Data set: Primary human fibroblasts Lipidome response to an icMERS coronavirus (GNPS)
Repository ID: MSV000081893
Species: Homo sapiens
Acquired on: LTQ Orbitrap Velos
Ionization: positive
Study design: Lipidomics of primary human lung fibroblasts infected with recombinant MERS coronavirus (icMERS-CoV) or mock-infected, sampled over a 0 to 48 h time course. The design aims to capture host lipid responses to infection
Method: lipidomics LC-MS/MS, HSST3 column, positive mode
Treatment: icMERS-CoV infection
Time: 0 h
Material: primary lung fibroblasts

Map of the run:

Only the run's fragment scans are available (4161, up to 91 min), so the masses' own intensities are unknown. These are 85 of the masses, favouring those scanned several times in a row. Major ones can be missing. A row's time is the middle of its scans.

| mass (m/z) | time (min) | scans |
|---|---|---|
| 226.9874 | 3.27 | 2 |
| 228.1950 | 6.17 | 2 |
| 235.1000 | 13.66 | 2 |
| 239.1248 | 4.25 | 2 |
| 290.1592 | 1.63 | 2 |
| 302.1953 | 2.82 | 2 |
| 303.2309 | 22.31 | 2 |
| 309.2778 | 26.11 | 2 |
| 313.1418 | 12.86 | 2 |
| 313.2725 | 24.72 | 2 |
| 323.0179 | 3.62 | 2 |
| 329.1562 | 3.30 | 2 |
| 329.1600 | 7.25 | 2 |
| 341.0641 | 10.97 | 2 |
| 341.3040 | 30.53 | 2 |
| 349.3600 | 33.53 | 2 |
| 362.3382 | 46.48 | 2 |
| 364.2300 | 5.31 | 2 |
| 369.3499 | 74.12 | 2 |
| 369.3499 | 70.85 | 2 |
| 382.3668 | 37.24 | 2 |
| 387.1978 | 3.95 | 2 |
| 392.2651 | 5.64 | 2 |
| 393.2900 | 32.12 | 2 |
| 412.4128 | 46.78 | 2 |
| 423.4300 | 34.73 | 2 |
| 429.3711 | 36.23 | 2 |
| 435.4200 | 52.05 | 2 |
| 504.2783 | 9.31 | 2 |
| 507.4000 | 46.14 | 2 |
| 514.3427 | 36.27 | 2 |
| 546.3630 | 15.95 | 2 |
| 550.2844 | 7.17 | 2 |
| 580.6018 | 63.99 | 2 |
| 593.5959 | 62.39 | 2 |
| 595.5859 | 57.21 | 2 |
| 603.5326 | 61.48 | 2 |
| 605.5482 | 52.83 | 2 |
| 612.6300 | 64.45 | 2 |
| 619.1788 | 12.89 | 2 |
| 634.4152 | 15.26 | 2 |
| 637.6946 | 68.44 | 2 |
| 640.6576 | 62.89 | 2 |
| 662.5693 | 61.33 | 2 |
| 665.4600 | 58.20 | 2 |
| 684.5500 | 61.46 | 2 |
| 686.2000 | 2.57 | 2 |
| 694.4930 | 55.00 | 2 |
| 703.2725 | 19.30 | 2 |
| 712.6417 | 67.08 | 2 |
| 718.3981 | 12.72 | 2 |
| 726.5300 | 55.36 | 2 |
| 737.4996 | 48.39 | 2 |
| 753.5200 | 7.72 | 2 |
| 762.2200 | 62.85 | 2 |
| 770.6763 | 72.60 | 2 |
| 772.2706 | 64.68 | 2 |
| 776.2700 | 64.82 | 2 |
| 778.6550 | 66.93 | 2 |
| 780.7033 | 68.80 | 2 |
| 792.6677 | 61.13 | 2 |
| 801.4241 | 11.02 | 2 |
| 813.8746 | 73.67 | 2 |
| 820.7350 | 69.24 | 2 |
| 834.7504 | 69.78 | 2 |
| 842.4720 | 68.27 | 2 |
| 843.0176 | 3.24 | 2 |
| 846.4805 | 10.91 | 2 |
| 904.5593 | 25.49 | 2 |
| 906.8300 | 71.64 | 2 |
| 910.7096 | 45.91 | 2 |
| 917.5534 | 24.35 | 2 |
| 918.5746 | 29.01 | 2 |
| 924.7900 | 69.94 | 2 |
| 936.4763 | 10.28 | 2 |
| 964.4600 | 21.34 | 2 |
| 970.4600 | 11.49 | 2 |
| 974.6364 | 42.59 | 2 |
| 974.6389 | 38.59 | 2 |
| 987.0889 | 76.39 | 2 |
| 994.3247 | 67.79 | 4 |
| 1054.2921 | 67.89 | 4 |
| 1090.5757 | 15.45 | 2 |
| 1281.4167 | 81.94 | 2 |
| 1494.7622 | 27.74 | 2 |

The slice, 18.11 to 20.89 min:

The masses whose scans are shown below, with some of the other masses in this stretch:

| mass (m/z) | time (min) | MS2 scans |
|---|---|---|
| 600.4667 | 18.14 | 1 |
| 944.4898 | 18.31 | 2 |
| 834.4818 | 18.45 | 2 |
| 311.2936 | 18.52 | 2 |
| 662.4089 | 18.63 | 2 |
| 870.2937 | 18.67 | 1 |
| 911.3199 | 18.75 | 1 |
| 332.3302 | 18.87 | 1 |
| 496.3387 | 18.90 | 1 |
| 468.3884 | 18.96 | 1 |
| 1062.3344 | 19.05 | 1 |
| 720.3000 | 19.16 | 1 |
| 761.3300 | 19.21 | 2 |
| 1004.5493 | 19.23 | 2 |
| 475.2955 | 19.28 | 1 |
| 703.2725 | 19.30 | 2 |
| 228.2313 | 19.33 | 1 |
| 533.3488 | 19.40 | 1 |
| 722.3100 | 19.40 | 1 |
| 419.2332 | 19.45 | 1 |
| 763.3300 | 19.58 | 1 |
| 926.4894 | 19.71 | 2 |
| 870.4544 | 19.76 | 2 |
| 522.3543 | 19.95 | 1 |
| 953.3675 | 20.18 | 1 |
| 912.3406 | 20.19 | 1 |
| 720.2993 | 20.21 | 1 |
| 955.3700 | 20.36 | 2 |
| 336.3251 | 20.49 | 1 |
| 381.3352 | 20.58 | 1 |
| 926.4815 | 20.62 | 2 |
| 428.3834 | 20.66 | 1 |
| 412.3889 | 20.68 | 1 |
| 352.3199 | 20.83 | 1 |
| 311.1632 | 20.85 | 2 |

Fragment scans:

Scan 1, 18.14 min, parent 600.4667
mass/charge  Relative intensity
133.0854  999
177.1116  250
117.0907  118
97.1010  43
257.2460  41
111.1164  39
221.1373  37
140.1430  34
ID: Tentatively Polidocanol, CCCCCCCCCCCCOCCOCCOCCOCCOCCOCCOCCOCCOCCO or a related isomer (C30H62O10, [M+NH4]+).
Peak formulas, by exact mass: m/z 257.2460 C16H33O2+; m/z 177.1116 C8H17O4+; m/z 133.0854 C6H13O3+; m/z 117.0907 C6H13O2+; m/z 97.1010 C7H13+

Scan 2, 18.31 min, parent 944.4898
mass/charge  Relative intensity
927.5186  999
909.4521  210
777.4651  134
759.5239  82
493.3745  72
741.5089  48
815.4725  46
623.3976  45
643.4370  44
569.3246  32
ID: Best ion formula, uncertain: C57H70NO11+. A better scan would help confirm this. Some main peaks are unassigned, so the spectrum may be mixed.

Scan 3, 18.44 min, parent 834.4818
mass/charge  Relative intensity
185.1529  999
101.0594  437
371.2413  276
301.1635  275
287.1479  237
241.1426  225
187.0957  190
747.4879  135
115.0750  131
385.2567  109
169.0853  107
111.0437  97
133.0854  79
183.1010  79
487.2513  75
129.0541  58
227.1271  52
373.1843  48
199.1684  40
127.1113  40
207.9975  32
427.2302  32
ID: Best ion formula, uncertain: C41H72NO16+.
Peak formulas, by exact mass: m/z 747.4879 C39H71O13+ (C2HNO3 lost); m/z 487.2513 C24H39O10+; m/z 385.2567 C21H37O6+; m/z 373.1843 C18H29O8+; m/z 371.2413 C20H35O6+; m/z 301.1635 C15H25O6+; m/z 287.1479 C14H23O6+; m/z 241.1426 C13H21O4+; m/z 227.1271 C12H19O4+; m/z 199.1684 C12H23O2+; m/z 187.0957 C9H15O4+; m/z 185.1529 C11H21O2+; m/z 183.1010 C10H15O3+; m/z 169.0853 C9H13O3+; m/z 133.0854 C6H13O3+; m/z 129.0541 C6H9O3+; m/z 115.0750 C6H11O2+; m/z 111.0437 C6H7O2+; m/z 101.0594 C5H9O2+

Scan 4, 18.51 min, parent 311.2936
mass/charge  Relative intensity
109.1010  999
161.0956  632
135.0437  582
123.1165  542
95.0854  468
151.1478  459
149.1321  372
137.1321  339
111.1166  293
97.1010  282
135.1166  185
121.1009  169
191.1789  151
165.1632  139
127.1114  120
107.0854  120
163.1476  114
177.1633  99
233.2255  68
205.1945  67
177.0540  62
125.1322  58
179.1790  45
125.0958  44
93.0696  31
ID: Likely formula C20H38O2 ([M+H]+, ion C20H39O2+).
Peak formulas, by exact mass: m/z 233.2255 C17H29+; m/z 179.1790 C13H23+; m/z 165.1632 C12H21+; m/z 163.1476 C12H19+; m/z 151.1478 C11H19+; m/z 149.1321 C11H17+; m/z 137.1321 C10H17+; m/z 135.1166 C10H15+; m/z 127.1114 C8H15O+; m/z 125.1322 C9H17+; m/z 125.0958 C8H13O+; m/z 123.1165 C9H15+; m/z 121.1009 C9H13+; m/z 111.1166 C8H15+; m/z 109.1010 C8H13+; m/z 107.0854 C8H11+; m/z 97.1010 C7H13+; m/z 95.0854 C7H11+

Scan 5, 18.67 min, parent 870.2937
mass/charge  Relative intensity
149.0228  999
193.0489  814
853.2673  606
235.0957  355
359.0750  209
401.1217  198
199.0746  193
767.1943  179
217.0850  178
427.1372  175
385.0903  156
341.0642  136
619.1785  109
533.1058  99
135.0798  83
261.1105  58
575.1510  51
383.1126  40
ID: Best ion formula, uncertain: C46H48NO16+.
Peak formulas, by exact mass: m/z 853.2673 C46H45O16+ (NH3 lost); m/z 767.1943 C41H35O15+; m/z 619.1785 C33H31O12+; m/z 575.1510 C31H27O11+; m/z 533.1058 C28H21O11+; m/z 427.1372 C23H23O8+; m/z 401.1217 C21H21O8+; m/z 385.0903 C20H17O8+; m/z 383.1126 C21H19O7+; m/z 359.0750 C18H15O8+; m/z 341.0642 C18H13O7+; m/z 261.1105 C15H17O4+; m/z 235.0957 C13H15O4+; m/z 217.0850 C13H13O3+; m/z 199.0746 C13H11O2+; m/z 193.0489 C10H9O4+; m/z 149.0228 C8H5O3+; m/z 135.0798 C9H11O+

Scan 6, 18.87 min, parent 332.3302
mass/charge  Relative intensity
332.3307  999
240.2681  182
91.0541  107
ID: [M]+ of C23H42N: Benzyl-dimethyl-tetradecylammonium, CCCCCCCCCCCCCC[N+](C)(C)Cc1ccccc1, or an isomer much like it. Likely class: Benzene and substituted derivatives.
Peak formulas, by exact mass: m/z 332.3307 precursor; m/z 240.2681 C16H34N+ (C7H8 lost); m/z 91.0541 C7H7+
Structure candidates for C23H42N [M]+, most likely first: Benzyl-dimethyl-tetradecylammonium, CCCCCCCCCCCCCC[N+](C)(C)Cc1ccccc1 48%; other 52%

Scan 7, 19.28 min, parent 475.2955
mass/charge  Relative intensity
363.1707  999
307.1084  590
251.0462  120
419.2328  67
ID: Likely formula C28H43O4P ([M+H]+, ion C28H44O4P+). Likely class: Organic phosphoric acids and derivatives.
Peak formulas, by exact mass: m/z 419.2328 C24H36O4P+ (C4H8 lost); m/z 363.1707 C20H28O4P+; m/z 307.1084 C16H20O4P+; m/z 251.0462 C12H12O4P+
Structure candidates for C28H43O4P [M+H]+, most likely first: bis(2,4-ditert-butylphenyl) hydrogen phosphate, CC(C)(C)c1ccc(OP(=O)(O)Oc2ccc(C(C)(C)C)cc2C(C)(C)C)c(C(C)(C)C)c1 56%; other 44%

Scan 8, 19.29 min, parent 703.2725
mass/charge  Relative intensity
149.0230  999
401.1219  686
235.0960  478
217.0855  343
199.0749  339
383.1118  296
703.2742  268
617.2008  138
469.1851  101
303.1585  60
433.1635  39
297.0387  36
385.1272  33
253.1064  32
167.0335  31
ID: Candidate ion formulas, none certain: C39H43O12+, score 0.42.

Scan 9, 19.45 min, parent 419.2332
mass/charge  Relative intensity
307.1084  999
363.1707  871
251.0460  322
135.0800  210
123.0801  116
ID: Likely formula C24H35O4P ([M+H]+, ion C24H36O4P+).
Peak formulas, by exact mass: m/z 363.1707 C20H28O4P+ (C4H8 lost); m/z 307.1084 C16H20O4P+; m/z 251.0460 C12H12O4P+; m/z 135.0800 C9H11O+; m/z 123.0801 C8H11O+

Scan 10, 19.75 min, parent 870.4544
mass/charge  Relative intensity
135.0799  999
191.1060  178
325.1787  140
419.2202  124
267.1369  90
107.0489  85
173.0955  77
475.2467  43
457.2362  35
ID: Likely formula C54H60O9 ([M+NH4]+, ion C54H64NO9+).
Peak formulas, by exact mass: m/z 475.2467 C30H35O5+; m/z 419.2202 C27H31O4+; m/z 325.1787 C21H25O3+; m/z 267.1369 C18H19O2+; m/z 191.1060 C12H15O2+; m/z 173.0955 C12H13O+; m/z 135.0799 C9H11O+; m/z 107.0489 C7H7O+
Structure candidates for C54H60O9 [M+NH4]+, most likely first: CC(C)(c1ccc(O)cc1)c1ccc(OCC(O)COc2ccc(C(C)(C)c3ccc(OCC(O)COc4ccc(C(C)(C)c5ccc(OCC6CO6)cc5)cc4)cc3)cc2)cc1 (in silico) 20%; CC1(C)c2ccc(cc2)OCC(O)COc2ccc(cc2)C(C)(C)c2ccc(cc2)OCC(O)COc2ccc(cc2)C(C)(C)c2ccc(cc2)OCC(O)COc2ccc1cc2 4%; other 76%

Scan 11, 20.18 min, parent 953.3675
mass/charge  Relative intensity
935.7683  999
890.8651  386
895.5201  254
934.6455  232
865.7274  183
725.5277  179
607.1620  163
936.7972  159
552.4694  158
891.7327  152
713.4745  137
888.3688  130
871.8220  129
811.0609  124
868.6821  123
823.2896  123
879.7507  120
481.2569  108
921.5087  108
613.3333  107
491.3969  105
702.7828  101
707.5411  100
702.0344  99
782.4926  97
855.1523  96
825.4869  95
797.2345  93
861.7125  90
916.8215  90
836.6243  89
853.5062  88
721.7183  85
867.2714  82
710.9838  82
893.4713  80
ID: Best ion formula, uncertain: C51H57N2O16+. This ion alone may not settle the call. Some main peaks are unassigned, so the spectrum may be mixed.

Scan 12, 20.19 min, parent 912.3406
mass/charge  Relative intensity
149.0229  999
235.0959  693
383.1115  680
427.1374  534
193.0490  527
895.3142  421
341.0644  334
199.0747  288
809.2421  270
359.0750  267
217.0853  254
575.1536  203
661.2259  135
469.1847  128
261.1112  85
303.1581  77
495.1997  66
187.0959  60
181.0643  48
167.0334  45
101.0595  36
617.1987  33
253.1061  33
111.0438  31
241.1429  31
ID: Likely formula C49H50O16 ([M+NH4]+, ion C49H54NO16+).
Peak formulas, by exact mass: m/z 895.3142 C49H51O16+ (NH3 lost); m/z 809.2421 C44H41O15+; m/z 661.2259 C36H37O12+; m/z 575.1536 C31H27O11+; m/z 495.1997 C28H31O8+; m/z 469.1847 C26H29O8+; m/z 427.1374 C23H23O8+; m/z 383.1115 C21H19O7+; m/z 359.0750 C18H15O8+; m/z 341.0644 C18H13O7+; m/z 303.1581 C18H23O4+; m/z 261.1112 C15H17O4+; m/z 235.0959 C13H15O4+; m/z 217.0853 C13H13O3+; m/z 199.0747 C13H11O2+; m/z 193.0490 C10H9O4+; m/z 187.0959 C9H15O4+; m/z 181.0643 C13H9O+; m/z 167.0334 C8H7O4+; m/z 149.0229 C8H5O3+

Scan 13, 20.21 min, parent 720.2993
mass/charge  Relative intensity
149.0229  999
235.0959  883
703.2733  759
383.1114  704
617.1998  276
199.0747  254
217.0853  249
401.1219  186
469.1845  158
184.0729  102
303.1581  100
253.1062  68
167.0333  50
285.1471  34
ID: Best ion formula, uncertain: C39H46NO12+.
Peak formulas, by exact mass: m/z 703.2733 C39H43O12+ (NH3 lost); m/z 617.1998 C34H33O11+; m/z 469.1845 C26H29O8+; m/z 401.1219 C21H21O8+; m/z 383.1114 C21H19O7+; m/z 303.1581 C18H23O4+; m/z 253.1062 C13H17O5+; m/z 235.0959 C13H15O4+; m/z 217.0853 C13H13O3+; m/z 199.0747 C13H11O2+; m/z 167.0333 C8H7O4+; m/z 149.0229 C8H5O3+

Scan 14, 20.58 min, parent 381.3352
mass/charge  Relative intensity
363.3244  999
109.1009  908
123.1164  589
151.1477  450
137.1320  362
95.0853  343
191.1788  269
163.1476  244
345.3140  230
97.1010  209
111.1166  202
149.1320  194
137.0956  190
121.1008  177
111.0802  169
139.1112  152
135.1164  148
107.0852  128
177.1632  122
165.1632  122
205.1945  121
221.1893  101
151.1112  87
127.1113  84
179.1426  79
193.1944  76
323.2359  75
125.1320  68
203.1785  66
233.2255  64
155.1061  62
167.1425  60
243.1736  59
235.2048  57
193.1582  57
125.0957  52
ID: Likely formula C24H44O3 ([M+H]+, ion C24H45O3+).
Peak formulas, by exact mass: m/z 363.3244 C24H43O2+ (H2O lost); m/z 345.3140 C24H41O+ (2 H2O lost); m/z 235.2048 C16H27O+; m/z 233.2255 C17H29+; m/z 221.1893 C15H25O+; m/z 205.1945 C15H25+; m/z 203.1785 C15H23+; m/z 193.1944 C14H25+; m/z 193.1582 C13H21O+; m/z 191.1788 C14H23+; m/z 179.1426 C12H19O+; m/z 177.1632 C13H21+; m/z 167.1425 C11H19O+; m/z 165.1632 C12H21+; m/z 163.1476 C12H19+; m/z 155.1061 C9H15O2+; m/z 151.1477 C11H19+; m/z 151.1112 C10H15O+; m/z 149.1320 C11H17+; m/z 139.1112 C9H15O+; m/z 137.1320 C10H17+; m/z 137.0956 C9H13O+; m/z 135.1164 C10H15+; m/z 127.1113 C8H15O+; m/z 125.1320 C9H17+; m/z 125.0957 C8H13O+; m/z 123.1164 C9H15+; m/z 121.1008 C9H13+; m/z 111.1166 C8H15+; m/z 111.0802 C7H11O+; m/z 109.1009 C8H13+; m/z 107.0852 C8H11+; m/z 97.1010 C7H13+; m/z 95.0853 C7H11+

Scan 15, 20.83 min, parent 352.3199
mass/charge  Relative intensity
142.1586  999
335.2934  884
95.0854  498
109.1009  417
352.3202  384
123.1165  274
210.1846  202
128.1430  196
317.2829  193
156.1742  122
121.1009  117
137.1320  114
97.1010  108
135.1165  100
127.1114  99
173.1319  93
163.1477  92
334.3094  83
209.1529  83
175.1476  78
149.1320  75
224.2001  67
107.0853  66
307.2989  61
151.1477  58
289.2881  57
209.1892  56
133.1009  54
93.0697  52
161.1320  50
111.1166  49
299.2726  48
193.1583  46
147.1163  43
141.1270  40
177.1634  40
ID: Ion formula C22H42NO2+; adduct and structure open.
Peak formulas, by exact mass: m/z 352.3202 precursor; m/z 335.2934 C22H39O2+ (NH3 lost); m/z 334.3094 C22H40NO+ (H2O lost); m/z 317.2829 C22H37O+ (H2O + NH3 lost); m/z 307.2989 C21H39O+ (CH3NO lost); m/z 299.2726 C22H35+ (2 H2O + NH3 lost); m/z 289.2881 C21H37+ (CH5NO2 lost); m/z 224.2001 C14H26NO+; m/z 210.1846 C13H24NO+; m/z 209.1892 C14H25O+; m/z 209.1529 C13H21O2+; m/z 193.1583 C13H21O+; m/z 175.1476 C13H19+; m/z 173.1319 C13H17+; m/z 163.1477 C12H19+; m/z 161.1320 C12H17+; m/z 156.1742 C10H22N+; m/z 151.1477 C11H19+; m/z 149.1320 C11H17+; m/z 147.1163 C11H15+; m/z 142.1586 C9H20N+; m/z 137.1320 C10H17+; m/z 135.1165 C10H15+; m/z 133.1009 C10H13+; m/z 128.1430 C8H18N+; m/z 127.1114 C8H15O+; m/z 123.1165 C9H15+; m/z 121.1009 C9H13+; m/z 111.1166 C8H15+; m/z 109.1009 C8H13+; m/z 107.0853 C8H11+; m/z 97.1010 C7H13+; m/z 95.0854 C7H11+; m/z 93.0697 C7H9+

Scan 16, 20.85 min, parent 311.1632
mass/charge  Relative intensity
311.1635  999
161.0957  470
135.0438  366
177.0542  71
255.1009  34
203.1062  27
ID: [M+H]+ of Avobenzone (C20H22O3); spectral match. COc1ccc(C(=O)CC(=O)c2ccc(C(C)(C)C)cc2)cc1 Regioisomers cannot be ruled out by MS2.
Peak formulas, by exact mass: m/z 311.1635 precursor; m/z 255.1009 C16H15O3+ from *c1ccc(C(=O)CC(=O)c2ccc(OC)cc2)cc1; m/z 203.1062 C13H15O2+ from *C(=O)CC(=O)c1ccc(C(C)(C)C)cc1; m/z 177.0542 C10H9O3+ from *C(=O)CC(=O)c1ccc(OC)cc1; m/z 161.0957 C11H13O+ from *C(=O)c1ccc(C(C)(C)C)cc1; m/z 135.0438 C8H7O2+ methylenedioxybenzyl or methoxybenzoyl

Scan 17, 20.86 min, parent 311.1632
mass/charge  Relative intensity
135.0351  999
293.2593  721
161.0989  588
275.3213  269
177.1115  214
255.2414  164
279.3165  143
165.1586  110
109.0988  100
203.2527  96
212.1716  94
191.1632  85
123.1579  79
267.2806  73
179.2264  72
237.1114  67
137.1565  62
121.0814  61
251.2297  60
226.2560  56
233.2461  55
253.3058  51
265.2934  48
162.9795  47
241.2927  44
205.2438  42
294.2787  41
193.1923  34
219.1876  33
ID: Ion formula C20H23O3+; adduct and structure open. A better scan would help confirm this. Some main peaks are unassigned, so the spectrum may be mixed.

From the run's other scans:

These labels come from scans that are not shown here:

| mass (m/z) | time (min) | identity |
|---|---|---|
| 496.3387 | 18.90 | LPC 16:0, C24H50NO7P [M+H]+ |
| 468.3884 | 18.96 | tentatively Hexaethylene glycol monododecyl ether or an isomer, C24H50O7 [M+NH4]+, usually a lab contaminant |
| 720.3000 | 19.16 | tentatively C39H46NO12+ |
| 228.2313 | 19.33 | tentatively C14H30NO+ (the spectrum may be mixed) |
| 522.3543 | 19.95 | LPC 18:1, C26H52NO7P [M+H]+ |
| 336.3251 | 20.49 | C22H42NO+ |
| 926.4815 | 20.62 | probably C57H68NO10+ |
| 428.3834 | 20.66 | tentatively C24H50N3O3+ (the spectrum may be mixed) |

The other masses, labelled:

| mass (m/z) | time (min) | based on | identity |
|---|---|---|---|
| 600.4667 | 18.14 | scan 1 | tentatively Polidocanol or an isomer, C30H62O10 [M+NH4]+, usually a lab contaminant |
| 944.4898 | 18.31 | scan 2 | tentatively C57H70NO11+ (the spectrum may be mixed) |
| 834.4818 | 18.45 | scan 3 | tentatively C41H72NO16+ |
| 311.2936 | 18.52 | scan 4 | probably C20H38O2 [M+H]+ |
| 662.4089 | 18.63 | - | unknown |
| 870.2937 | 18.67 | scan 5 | tentatively C46H48NO16+ |
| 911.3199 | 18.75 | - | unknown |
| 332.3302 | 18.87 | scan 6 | Benzyl-dimethyl-tetradecylammonium or an isomer, C23H42N [M]+, usually a lab contaminant |
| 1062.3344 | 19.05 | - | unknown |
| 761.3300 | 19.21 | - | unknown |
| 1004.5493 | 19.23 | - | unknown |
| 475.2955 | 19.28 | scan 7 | probably C28H43O4P [M+H]+ |
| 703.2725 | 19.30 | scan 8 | unknown |
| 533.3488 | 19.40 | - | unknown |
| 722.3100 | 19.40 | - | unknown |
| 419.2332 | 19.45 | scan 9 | probably C24H35O4P [M+H]+ |
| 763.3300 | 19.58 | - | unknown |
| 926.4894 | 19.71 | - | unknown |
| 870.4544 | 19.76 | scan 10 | probably C54H60O9 [M+NH4]+ |
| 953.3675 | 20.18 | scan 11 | tentatively C51H57N2O16+ (the spectrum may be mixed) |
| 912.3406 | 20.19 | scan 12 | probably C49H50O16 [M+NH4]+ |
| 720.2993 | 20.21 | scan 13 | tentatively C39H46NO12+ |
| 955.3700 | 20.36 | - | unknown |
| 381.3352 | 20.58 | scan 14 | probably C24H44O3 [M+H]+ |
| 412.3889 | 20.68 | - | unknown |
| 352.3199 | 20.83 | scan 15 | C22H42NO2+ |
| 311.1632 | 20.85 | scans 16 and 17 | putatively Avobenzone, C20H22O3 [M+H]+ |